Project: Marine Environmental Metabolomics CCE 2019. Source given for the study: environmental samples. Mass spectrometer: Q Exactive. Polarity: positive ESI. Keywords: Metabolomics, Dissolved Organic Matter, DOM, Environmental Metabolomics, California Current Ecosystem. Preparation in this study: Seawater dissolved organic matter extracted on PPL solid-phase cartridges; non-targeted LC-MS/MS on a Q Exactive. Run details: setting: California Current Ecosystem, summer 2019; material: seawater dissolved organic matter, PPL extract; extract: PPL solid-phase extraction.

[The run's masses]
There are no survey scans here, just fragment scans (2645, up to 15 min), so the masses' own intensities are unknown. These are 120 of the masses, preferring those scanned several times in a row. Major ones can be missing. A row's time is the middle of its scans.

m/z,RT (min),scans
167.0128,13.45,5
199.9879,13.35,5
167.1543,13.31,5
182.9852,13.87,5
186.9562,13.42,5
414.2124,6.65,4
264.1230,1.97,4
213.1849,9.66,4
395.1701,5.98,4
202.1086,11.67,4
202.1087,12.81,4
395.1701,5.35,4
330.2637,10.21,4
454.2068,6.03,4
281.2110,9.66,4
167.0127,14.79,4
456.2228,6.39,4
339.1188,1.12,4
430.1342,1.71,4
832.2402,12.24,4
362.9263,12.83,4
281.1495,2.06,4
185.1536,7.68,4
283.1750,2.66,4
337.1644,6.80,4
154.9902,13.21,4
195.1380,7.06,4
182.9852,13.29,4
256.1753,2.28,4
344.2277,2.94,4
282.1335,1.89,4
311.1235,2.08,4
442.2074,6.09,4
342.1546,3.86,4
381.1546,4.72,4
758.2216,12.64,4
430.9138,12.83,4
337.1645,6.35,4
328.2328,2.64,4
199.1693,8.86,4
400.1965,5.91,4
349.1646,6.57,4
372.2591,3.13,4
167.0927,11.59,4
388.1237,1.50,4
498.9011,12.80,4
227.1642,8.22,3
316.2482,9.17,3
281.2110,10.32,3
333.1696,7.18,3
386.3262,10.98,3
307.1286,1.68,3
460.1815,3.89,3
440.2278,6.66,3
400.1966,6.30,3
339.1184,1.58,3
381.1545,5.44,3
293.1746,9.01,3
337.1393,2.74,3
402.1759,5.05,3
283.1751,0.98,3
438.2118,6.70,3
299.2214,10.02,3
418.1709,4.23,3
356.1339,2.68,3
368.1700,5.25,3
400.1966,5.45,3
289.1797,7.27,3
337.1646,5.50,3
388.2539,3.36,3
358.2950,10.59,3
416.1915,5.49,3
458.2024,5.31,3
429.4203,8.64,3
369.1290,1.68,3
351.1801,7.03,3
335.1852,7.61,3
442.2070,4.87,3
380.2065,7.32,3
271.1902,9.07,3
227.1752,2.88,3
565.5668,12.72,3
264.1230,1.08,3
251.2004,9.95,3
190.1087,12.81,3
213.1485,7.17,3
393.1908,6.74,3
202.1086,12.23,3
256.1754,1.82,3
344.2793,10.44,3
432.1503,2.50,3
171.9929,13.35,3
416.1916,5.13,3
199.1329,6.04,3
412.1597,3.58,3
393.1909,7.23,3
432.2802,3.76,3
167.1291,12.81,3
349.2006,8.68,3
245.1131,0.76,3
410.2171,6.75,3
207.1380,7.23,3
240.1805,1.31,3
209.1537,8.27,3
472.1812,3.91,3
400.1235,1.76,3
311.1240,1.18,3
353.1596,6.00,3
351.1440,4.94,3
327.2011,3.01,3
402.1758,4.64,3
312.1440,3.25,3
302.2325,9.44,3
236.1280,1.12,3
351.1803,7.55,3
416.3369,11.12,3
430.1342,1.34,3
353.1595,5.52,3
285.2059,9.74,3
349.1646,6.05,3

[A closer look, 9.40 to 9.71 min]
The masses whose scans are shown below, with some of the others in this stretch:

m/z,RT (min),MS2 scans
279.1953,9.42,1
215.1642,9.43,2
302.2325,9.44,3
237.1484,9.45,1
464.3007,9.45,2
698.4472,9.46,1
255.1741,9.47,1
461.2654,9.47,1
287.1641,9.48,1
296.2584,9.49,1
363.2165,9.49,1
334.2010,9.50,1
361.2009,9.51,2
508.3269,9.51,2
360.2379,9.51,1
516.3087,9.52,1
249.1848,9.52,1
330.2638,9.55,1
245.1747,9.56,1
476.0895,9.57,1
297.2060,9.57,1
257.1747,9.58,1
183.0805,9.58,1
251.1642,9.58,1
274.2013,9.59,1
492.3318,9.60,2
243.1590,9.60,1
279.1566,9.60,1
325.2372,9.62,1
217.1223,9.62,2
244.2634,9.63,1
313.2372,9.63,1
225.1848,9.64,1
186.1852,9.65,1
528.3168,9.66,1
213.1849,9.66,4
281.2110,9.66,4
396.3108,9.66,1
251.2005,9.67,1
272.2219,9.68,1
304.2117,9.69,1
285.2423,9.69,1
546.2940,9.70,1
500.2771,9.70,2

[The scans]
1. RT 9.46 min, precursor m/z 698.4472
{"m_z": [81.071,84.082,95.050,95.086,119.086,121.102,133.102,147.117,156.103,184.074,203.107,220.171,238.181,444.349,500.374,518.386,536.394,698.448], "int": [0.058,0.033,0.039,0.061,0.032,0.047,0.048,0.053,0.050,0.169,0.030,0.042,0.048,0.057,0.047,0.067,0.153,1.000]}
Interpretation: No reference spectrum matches. Formula: undetermined. Mass differences fit C6H12O6 to 518.386. Low-mass fragments fit 156.103 C8H14NO2+, 147.117 C11H15+, 119.086 C9H11+, 95.086 C7H11+, 95.050 C6H7O+, 81.071 C6H9+.

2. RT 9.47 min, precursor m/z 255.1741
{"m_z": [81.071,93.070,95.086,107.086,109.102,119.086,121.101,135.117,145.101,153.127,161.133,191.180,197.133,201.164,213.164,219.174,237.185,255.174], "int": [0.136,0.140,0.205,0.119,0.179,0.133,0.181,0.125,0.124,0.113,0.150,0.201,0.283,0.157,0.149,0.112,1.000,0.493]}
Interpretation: Composition C18H23O+; not identified further.
Annotated peaks:
m/z 81.071 C6H9+
m/z 93.070 C7H9+
m/z 95.086 C7H11+
m/z 107.086 C8H11+
m/z 109.102 C8H13+
m/z 119.086 C9H11+
m/z 135.117 C10H15+
m/z 153.127 C10H17O+
m/z 161.133 C12H17+ loss of C6H6O
m/z 197.133 C15H17+ loss of C3H6O
m/z 201.164 C15H21+ loss of C3H2O
m/z 213.164 C16H21+ loss of C2H2O
m/z 255.174 precursor

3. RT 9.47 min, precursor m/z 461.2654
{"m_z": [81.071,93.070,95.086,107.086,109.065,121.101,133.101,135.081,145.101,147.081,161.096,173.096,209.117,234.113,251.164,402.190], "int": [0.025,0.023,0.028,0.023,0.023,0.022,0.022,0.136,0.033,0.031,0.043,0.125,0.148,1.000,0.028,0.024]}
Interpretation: Likely formula C25H33NO6 ([M+NH4]+, ion C25H37N2O6+).
Annotated peaks:
m/z 135.081 C9H11O+
m/z 161.096 C11H13O+
m/z 173.096 C12H13O+
m/z 209.117 C12H17O3+
m/z 234.113 C13H16NO3+
Structure candidates for C25H33NO6 [M+NH4]+, most likely first:
CC(C)OCC(O)COc1ccc(C(C)(C)c2ccc(OCC3CNC(=O)O3)cc2)cc1 (in silico), p=0.20
other, p=0.80

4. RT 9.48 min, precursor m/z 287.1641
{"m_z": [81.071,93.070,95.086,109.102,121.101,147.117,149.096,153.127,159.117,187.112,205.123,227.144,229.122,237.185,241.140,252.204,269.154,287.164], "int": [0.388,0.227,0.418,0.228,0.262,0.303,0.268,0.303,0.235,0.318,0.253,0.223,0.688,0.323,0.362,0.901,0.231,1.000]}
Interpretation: Composition C18H23O3+; not identified further.
Annotated peaks:
m/z 81.071 C6H9+
m/z 93.070 C7H9+
m/z 95.086 C7H11+
m/z 109.102 C8H13+
m/z 147.117 C11H15+
m/z 149.096 C10H13O+
m/z 153.127 C10H17O+
m/z 159.117 C12H15+
m/z 187.112 C13H15O+
m/z 205.123 C13H17O2+ loss of C5H6O
m/z 227.144 C16H19O+ loss of C2H4O2
m/z 229.122 C15H17O2+ loss of C3H6O
m/z 269.154 C18H21O2+ loss of H2O
m/z 287.164 precursor

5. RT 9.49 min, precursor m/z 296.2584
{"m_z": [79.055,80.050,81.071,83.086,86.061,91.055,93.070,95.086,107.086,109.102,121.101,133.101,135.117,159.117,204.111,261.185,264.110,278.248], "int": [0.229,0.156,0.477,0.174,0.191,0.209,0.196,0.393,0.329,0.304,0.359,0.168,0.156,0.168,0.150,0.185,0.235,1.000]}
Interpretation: Tentatively the lipid SPB 18:3;O2 (C18H33NO2, [M+H]+).
Annotated peaks:
m/z 79.055 C6H7+
m/z 80.050 C5H6N+
m/z 81.071 C6H9+
m/z 83.086 C6H11+
m/z 86.061 C4H8NO+
m/z 91.055 C7H7+
m/z 93.070 C7H9+
m/z 95.086 C7H11+
m/z 107.086 C8H11+
m/z 109.102 C8H13+
m/z 135.117 C10H15+
m/z 159.117 C12H15+
m/z 278.248 C18H32NO+ loss of H2O

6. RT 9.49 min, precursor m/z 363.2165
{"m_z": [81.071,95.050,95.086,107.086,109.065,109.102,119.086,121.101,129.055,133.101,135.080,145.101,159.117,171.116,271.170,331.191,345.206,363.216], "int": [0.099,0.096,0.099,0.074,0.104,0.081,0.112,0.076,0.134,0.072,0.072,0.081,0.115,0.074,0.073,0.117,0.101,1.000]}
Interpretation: Composition C21H31O5+; not identified further.
Annotated peaks:
m/z 81.071 C6H9+
m/z 95.050 C6H7O+
m/z 95.086 C7H11+
m/z 107.086 C8H11+
m/z 109.065 C7H9O+
m/z 109.102 C8H13+
m/z 119.086 C9H11+
m/z 129.055 C6H9O3+
m/z 135.080 C9H11O+
m/z 159.117 C12H15+
m/z 271.170 C18H23O2+ loss of C3H8O3
m/z 331.191 C20H27O4+ loss of CH4O
m/z 345.206 C21H29O4+ loss of H2O
m/z 363.216 precursor

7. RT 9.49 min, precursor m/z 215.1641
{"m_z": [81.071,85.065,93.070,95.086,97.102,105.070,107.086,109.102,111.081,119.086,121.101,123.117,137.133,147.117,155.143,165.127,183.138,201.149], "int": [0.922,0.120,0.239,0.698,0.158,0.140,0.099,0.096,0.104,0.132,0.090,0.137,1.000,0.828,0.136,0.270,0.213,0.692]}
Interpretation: Likely formula C12H22O3 ([M+H]+, ion C12H23O3+).
Annotated peaks:
m/z 81.071 C6H9+
m/z 85.065 C5H9O+
m/z 93.070 C7H9+
m/z 95.086 C7H11+
m/z 97.102 C7H13+
m/z 105.070 C8H9+
m/z 107.086 C8H11+
m/z 109.102 C8H13+
m/z 111.081 C7H11O+
m/z 119.086 C9H11+
m/z 123.117 C9H15+ loss of C3H8O3
m/z 137.133 C10H17+ loss of C2H6O3
m/z 147.117 C11H15+
m/z 155.143 C10H19O+ loss of C2H4O2
m/z 165.127 C11H17O+
m/z 183.138 C11H19O2+ loss of CH4O
m/z 201.149 C11H21O3+ loss of CH2

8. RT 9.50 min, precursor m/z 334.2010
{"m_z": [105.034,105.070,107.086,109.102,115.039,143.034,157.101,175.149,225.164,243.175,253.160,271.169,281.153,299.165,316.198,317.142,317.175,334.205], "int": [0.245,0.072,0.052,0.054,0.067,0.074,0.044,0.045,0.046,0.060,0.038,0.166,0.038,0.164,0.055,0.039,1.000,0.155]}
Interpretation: Likely formula C19H24O4 ([M+NH4]+, ion C19H28NO4+).
Annotated peaks:
m/z 105.034 C7H5O+
m/z 105.070 C8H9+
m/z 107.086 C8H11+
m/z 109.102 C8H13+
m/z 115.039 C5H7O3+
m/z 143.034 C6H7O4+
m/z 157.101 C12H13+
m/z 175.149 C13H19+
m/z 225.164 C17H21+
m/z 243.175 C17H23O+ loss of C2H5NO3
m/z 271.169 C18H23O2+ loss of CH5NO2
m/z 299.165 C19H23O3+ loss of H2O + NH3
m/z 317.175 C19H25O4+ loss of NH3
m/z 334.205 precursor

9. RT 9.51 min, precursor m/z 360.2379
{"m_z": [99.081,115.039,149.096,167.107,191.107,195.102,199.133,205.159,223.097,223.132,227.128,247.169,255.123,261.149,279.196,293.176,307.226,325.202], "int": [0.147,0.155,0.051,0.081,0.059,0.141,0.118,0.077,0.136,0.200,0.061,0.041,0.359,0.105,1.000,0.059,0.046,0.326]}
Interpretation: Likely formula C18H30O6 ([M+NH4]+, ion C18H34NO6+).
Annotated peaks:
m/z 99.081 C6H11O+
m/z 115.039 C5H7O3+
m/z 149.096 C10H13O+
m/z 167.107 C10H15O2+
m/z 191.107 C12H15O2+
m/z 195.102 C11H15O3+
m/z 199.133 C11H19O3+
m/z 227.128 C12H19O4+
m/z 261.149 C16H21O3+
m/z 279.196 C17H27O3+
m/z 293.176 C17H25O4+
m/z 325.202 C18H29O5+ loss of H2O + NH3

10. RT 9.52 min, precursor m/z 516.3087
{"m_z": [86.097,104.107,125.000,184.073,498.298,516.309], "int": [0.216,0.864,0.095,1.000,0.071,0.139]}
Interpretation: LPC 18:4, C26H46NO7P, [M+H]+; lysophosphatidylcholine by its class-specific fragments.
Annotated peaks:
m/z 86.097 C5H12N+
m/z 104.107 C5H14NO+
m/z 125.000 C2H6O4P+
m/z 184.073 C5H15NO4P+
m/z 498.298 C26H45NO6P+ loss of H2O
m/z 516.309 precursor

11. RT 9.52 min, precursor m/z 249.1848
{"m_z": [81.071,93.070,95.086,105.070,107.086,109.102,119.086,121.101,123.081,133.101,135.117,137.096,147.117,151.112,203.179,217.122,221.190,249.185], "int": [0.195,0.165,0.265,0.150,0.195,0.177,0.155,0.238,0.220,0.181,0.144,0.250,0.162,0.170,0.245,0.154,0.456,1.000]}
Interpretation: Composition C16H25O2+; not identified further.
Annotated peaks:
m/z 81.071 C6H9+
m/z 93.070 C7H9+
m/z 95.086 C7H11+
m/z 105.070 C8H9+
m/z 107.086 C8H11+
m/z 109.102 C8H13+
m/z 119.086 C9H11+
m/z 123.081 C8H11O+
m/z 135.117 C10H15+
m/z 137.096 C9H13O+
m/z 147.117 C11H15+
m/z 151.112 C10H15O+ loss of C6H10O
m/z 203.179 C15H23+ loss of CH2O2
m/z 221.190 C15H25O+ loss of CO
m/z 249.185 precursor

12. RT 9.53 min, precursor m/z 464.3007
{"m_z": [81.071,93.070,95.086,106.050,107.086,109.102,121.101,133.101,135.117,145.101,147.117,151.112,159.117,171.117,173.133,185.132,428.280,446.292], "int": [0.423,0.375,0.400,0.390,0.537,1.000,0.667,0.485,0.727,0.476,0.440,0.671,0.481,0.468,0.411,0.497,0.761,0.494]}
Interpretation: Composition C26H42NO6+; not identified further.
Annotated peaks:
m/z 81.071 C6H9+
m/z 93.070 C7H9+
m/z 95.086 C7H11+
m/z 106.050 C3H8NO3+
m/z 107.086 C8H11+
m/z 109.102 C8H13+
m/z 135.117 C10H15+
m/z 147.117 C11H15+
m/z 151.112 C10H15O+
m/z 159.117 C12H15+
m/z 171.117 C13H15+
m/z 173.133 C13H17+
m/z 185.132 C14H17+
m/z 428.280 C26H38NO4+ loss of 2 H2O
m/z 446.292 C26H40NO5+ loss of H2O

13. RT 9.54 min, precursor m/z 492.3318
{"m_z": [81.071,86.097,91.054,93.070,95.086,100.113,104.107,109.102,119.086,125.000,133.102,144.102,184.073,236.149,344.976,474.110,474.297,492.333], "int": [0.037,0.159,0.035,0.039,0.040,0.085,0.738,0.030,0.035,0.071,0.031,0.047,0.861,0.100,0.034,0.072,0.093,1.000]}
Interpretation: Level 3: LDGTS 18:5 | C28H45NO6 | [M+H]+. The chain is known only by its carbons and double bonds.
Annotated peaks:
m/z 81.071 C6H9+
m/z 91.054 C7H7+
m/z 93.070 C7H9+
m/z 95.086 C7H11+
m/z 100.113 C6H14N+
m/z 119.086 C9H11+
m/z 144.102 C7H14NO2+
m/z 236.149 C10H22NO5+
m/z 492.333 precursor

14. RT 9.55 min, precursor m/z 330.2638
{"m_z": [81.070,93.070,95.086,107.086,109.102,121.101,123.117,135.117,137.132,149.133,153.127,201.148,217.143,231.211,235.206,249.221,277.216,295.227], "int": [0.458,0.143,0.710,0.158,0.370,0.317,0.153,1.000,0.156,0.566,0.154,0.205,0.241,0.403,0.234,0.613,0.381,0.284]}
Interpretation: Likely formula C18H32O4 ([M+NH4]+, ion C18H36NO4+).
Annotated peaks:
m/z 81.070 C6H9+
m/z 93.070 C7H9+
m/z 95.086 C7H11+
m/z 107.086 C8H11+
m/z 109.102 C8H13+
m/z 123.117 C9H15+
m/z 135.117 C10H15+
m/z 137.132 C10H17+
m/z 149.133 C11H17+
m/z 153.127 C10H17O+
m/z 201.148 C11H21O3+
m/z 217.143 C11H21O4+
m/z 231.211 C17H27+
m/z 235.206 C16H27O+
m/z 249.221 C17H29O+
m/z 277.216 C18H29O2+ loss of 2 H2O + NH3

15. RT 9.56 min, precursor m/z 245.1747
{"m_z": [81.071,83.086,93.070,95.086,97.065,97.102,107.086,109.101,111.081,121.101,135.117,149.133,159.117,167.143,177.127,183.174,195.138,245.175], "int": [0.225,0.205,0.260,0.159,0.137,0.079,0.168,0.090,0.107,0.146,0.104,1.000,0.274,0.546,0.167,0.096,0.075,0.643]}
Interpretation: Likely formula C13H24O4 ([M+H]+, ion C13H25O4+).
Annotated peaks:
m/z 81.071 C6H9+
m/z 83.086 C6H11+
m/z 93.070 C7H9+
m/z 95.086 C7H11+
m/z 97.065 C6H9O+
m/z 97.102 C7H13+
m/z 107.086 C8H11+
m/z 109.101 C8H13+
m/z 111.081 C7H11O+
m/z 135.117 C10H15+
m/z 149.133 C11H17+
m/z 159.117 C12H15+
m/z 167.143 C11H19O+ loss of C2H6O3
m/z 177.127 C12H17O+
m/z 183.174 C12H23O+ loss of CH2O3
m/z 195.138 C12H19O2+
m/z 245.175 precursor
Structure candidates for C13H24O4 [M+H]+, most likely first:
12-methoxy-12-oxododecanoic acid, COC(=O)CCCCCCCCCCC(=O)O, p=0.08
Brassylic acid, O=C(O)CCCCCCCCCCCC(=O)O, p=0.03
other, p=0.89

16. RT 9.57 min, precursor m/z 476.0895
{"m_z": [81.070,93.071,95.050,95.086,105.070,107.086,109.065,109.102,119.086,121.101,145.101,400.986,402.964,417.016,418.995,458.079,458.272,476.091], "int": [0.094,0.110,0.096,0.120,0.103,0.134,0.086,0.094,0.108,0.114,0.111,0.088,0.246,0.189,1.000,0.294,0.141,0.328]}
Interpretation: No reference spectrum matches. Formula: undetermined. Mass differences fit H2O to 458.079. Low-mass fragments fit 119.086 C9H11+, 109.102 C8H13+, 109.065 C7H9O+, 107.086 C8H11+, 105.070 C8H9+, 95.086 C7H11+, 95.050 C6H7O+, 93.071 C7H9+, 81.070 C6H9+.

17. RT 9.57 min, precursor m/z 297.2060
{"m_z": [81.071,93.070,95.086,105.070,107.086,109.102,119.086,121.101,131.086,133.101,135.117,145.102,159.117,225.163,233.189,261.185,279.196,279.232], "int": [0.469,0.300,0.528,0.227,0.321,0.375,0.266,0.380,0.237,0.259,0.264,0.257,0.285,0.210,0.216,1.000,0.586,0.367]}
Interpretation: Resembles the [M+H-H2O]+ spectrum of FA 18:2;O3 (m/z 311.2217); the precursor differs by -CH2. 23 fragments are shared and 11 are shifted. That gives C17H29O4+. Treat the relationship as a lead only.
Annotated peaks:
m/z 81.071 C6H9+
m/z 93.070 C7H9+
m/z 95.086 C7H11+
m/z 105.070 C8H9+
m/z 107.086 C8H11+
m/z 109.102 C8H13+
m/z 119.086 C9H11+
m/z 131.086 C10H11+
m/z 135.117 C10H15+
m/z 159.117 C12H15+
m/z 261.185 C17H25O2+ loss of 2 H2O
m/z 279.196 C17H27O3+ loss of H2O

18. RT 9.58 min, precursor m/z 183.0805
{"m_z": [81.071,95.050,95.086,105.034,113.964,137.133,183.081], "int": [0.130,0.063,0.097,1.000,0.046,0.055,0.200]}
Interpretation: Composition C13H11O+; not identified further.
Annotated peaks:
m/z 95.050 C6H7O+ loss of C7H4
m/z 105.034 C7H5O+ loss of C6H6
m/z 183.081 precursor

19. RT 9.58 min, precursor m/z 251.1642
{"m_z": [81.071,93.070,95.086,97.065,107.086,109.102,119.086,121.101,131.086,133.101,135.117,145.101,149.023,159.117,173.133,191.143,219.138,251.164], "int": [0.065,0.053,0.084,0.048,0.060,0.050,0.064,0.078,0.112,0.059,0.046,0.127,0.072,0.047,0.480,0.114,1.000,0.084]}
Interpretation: Likely formula C15H22O3 ([M+H]+, ion C15H23O3+).
Annotated peaks:
m/z 81.071 C6H9+
m/z 93.070 C7H9+
m/z 95.086 C7H11+
m/z 97.065 C6H9O+
m/z 107.086 C8H11+
m/z 109.102 C8H13+
m/z 119.086 C9H11+
m/z 131.086 C10H11+
m/z 135.117 C10H15+
m/z 159.117 C12H15+ loss of C3H8O3
m/z 173.133 C13H17+ loss of C2H6O3
m/z 191.143 C13H19O+ loss of C2H4O2
m/z 219.138 C14H19O2+ loss of CH4O
m/z 251.164 precursor

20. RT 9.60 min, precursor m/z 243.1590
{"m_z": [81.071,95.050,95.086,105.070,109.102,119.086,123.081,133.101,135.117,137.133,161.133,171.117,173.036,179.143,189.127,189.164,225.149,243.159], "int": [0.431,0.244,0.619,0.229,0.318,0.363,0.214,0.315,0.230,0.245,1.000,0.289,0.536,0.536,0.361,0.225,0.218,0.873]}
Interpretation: Composition C13H23O4+; not identified further.
Annotated peaks:
m/z 81.071 C6H9+
m/z 95.050 C6H7O+
m/z 95.086 C7H11+
m/z 105.070 C8H9+
m/z 109.102 C8H13+
m/z 119.086 C9H11+
m/z 123.081 C8H11O+
m/z 135.117 C10H15+
m/z 137.133 C10H17+
m/z 161.133 C12H17+
m/z 171.117 C13H15+
m/z 179.143 C12H19O+ loss of CH2O2 + H2O
m/z 189.127 C13H17O+ loss of 3 H2O
m/z 225.149 C13H21O3+ loss of H2O
m/z 243.159 precursor

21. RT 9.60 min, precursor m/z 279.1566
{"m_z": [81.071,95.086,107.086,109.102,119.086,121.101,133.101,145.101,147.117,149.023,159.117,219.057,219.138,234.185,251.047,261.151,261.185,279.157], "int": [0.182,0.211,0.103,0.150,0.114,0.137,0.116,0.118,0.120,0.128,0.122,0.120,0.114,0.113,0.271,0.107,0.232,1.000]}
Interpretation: Likely formula C14H24O4 ([M+Na]+, ion C14H24NaO4+). This ion alone may not settle the call.
Annotated peaks:
m/z 81.071 C6H9+
m/z 95.086 C7H11+
m/z 107.086 C8H11+
m/z 109.102 C8H13+
m/z 119.086 C9H11+
m/z 147.117 C11H15+
m/z 159.117 C12H15+
m/z 279.157 precursor

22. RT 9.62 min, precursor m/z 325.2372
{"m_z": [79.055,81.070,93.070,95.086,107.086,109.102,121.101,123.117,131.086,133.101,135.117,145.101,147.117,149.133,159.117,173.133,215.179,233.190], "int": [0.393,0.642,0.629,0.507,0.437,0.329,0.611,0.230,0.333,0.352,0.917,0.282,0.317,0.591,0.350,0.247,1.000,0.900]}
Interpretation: Likely the lipid MG 16:3 (C19H32O4, [M+H]+).
Annotated peaks:
m/z 79.055 C6H7+
m/z 81.070 C6H9+
m/z 93.070 C7H9+
m/z 95.086 C7H11+
m/z 107.086 C8H11+
m/z 109.102 C8H13+
m/z 123.117 C9H15+
m/z 131.086 C10H11+
m/z 135.117 C10H15+
m/z 147.117 C11H15+
m/z 149.133 C11H17+
m/z 159.117 C12H15+
m/z 173.133 C13H17+
m/z 215.179 C16H23+
m/z 233.190 C16H25O+ loss of C3H8O3

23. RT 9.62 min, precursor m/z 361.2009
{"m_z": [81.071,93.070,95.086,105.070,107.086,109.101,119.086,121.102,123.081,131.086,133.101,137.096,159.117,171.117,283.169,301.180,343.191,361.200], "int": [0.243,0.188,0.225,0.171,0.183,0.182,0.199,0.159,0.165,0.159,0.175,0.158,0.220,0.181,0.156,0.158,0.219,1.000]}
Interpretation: Composition C21H29O5+; not identified further.
Annotated peaks:
m/z 81.071 C6H9+
m/z 93.070 C7H9+
m/z 95.086 C7H11+
m/z 105.070 C8H9+
m/z 107.086 C8H11+
m/z 109.101 C8H13+
m/z 119.086 C9H11+
m/z 123.081 C8H11O+
m/z 131.086 C10H11+
m/z 137.096 C9H13O+
m/z 159.117 C12H15+
m/z 171.117 C13H15+
m/z 283.169 C19H23O2+ loss of C2H6O3
m/z 301.180 C19H25O3+ loss of C2H4O2
m/z 343.191 C21H27O4+ loss of H2O
m/z 361.200 precursor
Structure candidates, most likely first:
Cortisone, CC12CCC(=O)C=C1CCC1C2C(=O)CC2(C)C1CCC2(O)C(=O)CO as [M+H]+, p=0.14
COC1CC(C)C2CC3OC(=O)CC4C(C)C(=O)C(O)C(C2(C)C1=O)C34C as [M+H-H2O]+, p=0.06
other, p=0.80

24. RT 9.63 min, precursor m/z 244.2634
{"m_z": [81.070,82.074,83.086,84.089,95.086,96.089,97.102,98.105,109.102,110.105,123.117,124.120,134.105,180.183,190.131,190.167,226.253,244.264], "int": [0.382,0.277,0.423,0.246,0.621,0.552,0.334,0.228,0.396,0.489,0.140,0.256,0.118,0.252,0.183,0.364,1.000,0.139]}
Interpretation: Composition C15H34NO+; not identified further. This ion alone may not settle the call.
Annotated peaks:
m/z 81.070 C6H9+
m/z 83.086 C6H11+
m/z 95.086 C7H11+
m/z 97.102 C7H13+
m/z 109.102 C8H13+
m/z 123.117 C9H15+
m/z 226.253 C15H32N+ loss of H2O
m/z 244.264 precursor

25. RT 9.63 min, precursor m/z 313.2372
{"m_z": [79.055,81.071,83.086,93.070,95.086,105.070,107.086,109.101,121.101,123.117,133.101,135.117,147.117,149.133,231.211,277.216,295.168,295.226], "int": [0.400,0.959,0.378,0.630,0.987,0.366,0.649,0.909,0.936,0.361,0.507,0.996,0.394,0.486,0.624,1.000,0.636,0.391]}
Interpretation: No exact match. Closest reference: 8-hydroxy-8-(3-octyloxiran-2-yl)octanoic acid, CCCCCCCCC1OC1C(O)CCCCCCC(=O)O ([M+H]+ 315.2530), shifted by -2.0157 (-H2). (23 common, 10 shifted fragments) That gives C18H32O4 ([M+H]+). The link is tentative.
Annotated peaks:
m/z 79.055 C6H7+
m/z 81.071 C6H9+
m/z 83.086 C6H11+
m/z 93.070 C7H9+
m/z 95.086 C7H11+
m/z 105.070 C8H9+
m/z 107.086 C8H11+
m/z 109.101 C8H13+
m/z 123.117 C9H15+
m/z 135.117 C10H15+
m/z 147.117 C11H15+
m/z 149.133 C11H17+
m/z 231.211 C17H27+
m/z 277.216 C18H29O2+ loss of 2 H2O

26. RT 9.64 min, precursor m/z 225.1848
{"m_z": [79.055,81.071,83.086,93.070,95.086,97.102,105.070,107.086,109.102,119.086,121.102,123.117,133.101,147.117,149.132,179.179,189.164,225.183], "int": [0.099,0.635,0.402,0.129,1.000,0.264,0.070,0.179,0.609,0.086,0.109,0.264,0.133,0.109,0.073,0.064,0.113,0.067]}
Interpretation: Level 3: related to FA 20:2, with -C6H12 (-84.0939 Da). 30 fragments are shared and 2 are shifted. So [M+H]+ of C14H24O2. Most simply C6H12 fewer (shorter chain), position undetermined.
Annotated peaks:
m/z 79.055 C6H7+
m/z 81.071 C6H9+
m/z 83.086 C6H11+
m/z 93.070 C7H9+
m/z 95.086 C7H11+
m/z 97.102 C7H13+
m/z 105.070 C8H9+
m/z 107.086 C8H11+
m/z 109.102 C8H13+
m/z 119.086 C9H11+
m/z 123.117 C9H15+
m/z 147.117 C11H15+
m/z 149.132 C11H17+ loss of C3H8O2
m/z 189.164 C14H21+ loss of 2 H2O

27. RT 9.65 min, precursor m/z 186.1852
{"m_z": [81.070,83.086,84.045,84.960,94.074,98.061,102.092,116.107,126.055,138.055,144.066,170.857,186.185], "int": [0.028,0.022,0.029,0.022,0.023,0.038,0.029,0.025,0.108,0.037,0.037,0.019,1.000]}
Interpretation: Likely formula C11H23NO ([M+H]+, ion C11H24NO+).

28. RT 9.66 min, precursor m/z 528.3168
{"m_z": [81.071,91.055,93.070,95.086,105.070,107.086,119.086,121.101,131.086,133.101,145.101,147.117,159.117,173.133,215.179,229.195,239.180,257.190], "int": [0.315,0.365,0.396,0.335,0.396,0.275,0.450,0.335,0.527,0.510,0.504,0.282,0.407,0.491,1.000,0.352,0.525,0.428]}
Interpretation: Ion formula probably C27H46NO9+.
Annotated peaks:
m/z 81.071 C6H9+
m/z 91.055 C7H7+
m/z 93.070 C7H9+
m/z 95.086 C7H11+
m/z 105.070 C8H9+
m/z 107.086 C8H11+
m/z 119.086 C9H11+
m/z 131.086 C10H11+
m/z 147.117 C11H15+
m/z 159.117 C12H15+
m/z 173.133 C13H17+
m/z 215.179 C16H23+
m/z 229.195 C17H25+
m/z 239.180 C18H23+
m/z 257.190 C18H25O+

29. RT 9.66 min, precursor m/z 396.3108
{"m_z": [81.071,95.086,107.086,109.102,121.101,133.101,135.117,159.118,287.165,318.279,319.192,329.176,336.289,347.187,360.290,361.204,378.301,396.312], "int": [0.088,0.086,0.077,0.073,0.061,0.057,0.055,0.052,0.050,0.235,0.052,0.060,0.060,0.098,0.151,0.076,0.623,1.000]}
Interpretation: Composition C23H42NO4+; not identified further.
Annotated peaks:
m/z 81.071 C6H9+
m/z 95.086 C7H11+
m/z 107.086 C8H11+
m/z 109.102 C8H13+
m/z 135.117 C10H15+
m/z 159.118 C12H15+
m/z 360.290 C23H38NO2+ loss of 2 H2O
m/z 378.301 C23H40NO3+ loss of H2O
m/z 396.312 precursor

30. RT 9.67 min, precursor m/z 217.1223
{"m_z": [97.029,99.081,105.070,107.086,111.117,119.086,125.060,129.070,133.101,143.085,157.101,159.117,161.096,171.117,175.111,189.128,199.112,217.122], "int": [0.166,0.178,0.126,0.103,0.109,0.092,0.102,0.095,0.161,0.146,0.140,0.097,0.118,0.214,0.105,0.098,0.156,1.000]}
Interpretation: Composition C14H17O2+; not identified further.
Annotated peaks:
m/z 97.029 C5H5O2+
m/z 99.081 C6H11O+
m/z 105.070 C8H9+
m/z 107.086 C8H11+
m/z 119.086 C9H11+ loss of C5H6O2
m/z 125.060 C7H9O2+ loss of C7H8
m/z 129.070 C10H9+ loss of C4H8O2
m/z 143.085 C11H11+ loss of C3H6O2
m/z 157.101 C12H13+ loss of C2H4O2
m/z 159.117 C12H15+ loss of C2H2O2
m/z 161.096 C11H13O+ loss of C3H4O
m/z 171.117 C13H15+ loss of CH2O2
m/z 175.111 C12H15O+ loss of C2H2O
m/z 189.128 C13H17O+ loss of CO
m/z 199.112 C14H15O+ loss of H2O
m/z 217.122 precursor

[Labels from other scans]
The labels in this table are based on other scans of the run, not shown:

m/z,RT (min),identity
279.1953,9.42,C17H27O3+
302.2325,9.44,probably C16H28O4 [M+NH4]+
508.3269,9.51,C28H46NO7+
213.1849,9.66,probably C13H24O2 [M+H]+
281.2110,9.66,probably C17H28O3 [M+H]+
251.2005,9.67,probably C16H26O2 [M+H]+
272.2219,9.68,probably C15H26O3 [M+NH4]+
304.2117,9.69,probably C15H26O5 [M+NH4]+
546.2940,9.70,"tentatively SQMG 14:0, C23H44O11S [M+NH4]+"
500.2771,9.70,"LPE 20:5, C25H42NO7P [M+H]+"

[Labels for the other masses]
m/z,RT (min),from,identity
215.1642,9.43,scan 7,probably C12H22O3 [M+H]+
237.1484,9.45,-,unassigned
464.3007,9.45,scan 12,C26H42NO6+
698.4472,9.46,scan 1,unassigned
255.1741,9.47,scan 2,C18H23O+
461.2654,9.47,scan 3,probably C25H33NO6 [M+NH4]+
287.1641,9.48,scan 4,C18H23O3+
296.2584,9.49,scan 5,"tentatively SPB 18:3;O2, C18H33NO2 [M+H]+"
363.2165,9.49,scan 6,C21H31O5+
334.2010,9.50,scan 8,probably C19H24O4 [M+NH4]+
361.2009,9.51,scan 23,C21H29O5+
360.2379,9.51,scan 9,probably C18H30O6 [M+NH4]+
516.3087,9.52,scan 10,"LPC 18:4, C26H46NO7P [M+H]+"
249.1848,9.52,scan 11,C16H25O2+
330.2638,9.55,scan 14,"probably C18H32O4 [M+NH4]+, in a PEG-type series, so probably a contaminant"
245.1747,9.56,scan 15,probably C13H24O4 [M+H]+
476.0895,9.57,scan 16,unassigned
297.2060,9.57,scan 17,C17H29O4+
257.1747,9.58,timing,probably [M+H]+ of the molecule that gives 279.1566 (C14H24O4)
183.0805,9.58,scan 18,C13H11O+
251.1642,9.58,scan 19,probably C15H22O3 [M+H]+
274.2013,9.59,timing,probably [M+NH4]+ of the molecule that gives 279.1566 (C14H24O4)
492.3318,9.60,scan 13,"LDGTS 18:5, C28H45NO6 [M+H]+"
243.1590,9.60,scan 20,C13H23O4+
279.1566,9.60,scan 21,probably C14H24O4 [M+Na]+
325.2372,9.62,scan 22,"likely MG 16:3, C19H32O4 [M+H]+"
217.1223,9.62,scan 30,C14H17O2+
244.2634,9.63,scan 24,probably C15H34NO+
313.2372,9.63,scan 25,probably C18H32O4 [M+H]+
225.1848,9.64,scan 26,probably C14H24O2 [M+H]+
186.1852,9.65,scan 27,probably C11H23NO [M+H]+
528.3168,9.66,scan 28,tentatively C27H46NO9+
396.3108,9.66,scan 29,C23H42NO4+
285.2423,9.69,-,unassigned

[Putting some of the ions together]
- At 9.60 min, 3 masses probably come from one molecule, C14H24O4: 279.1566 [M+Na]+, 257.1747 [M+H]+ and 274.2013 [M+NH4]+.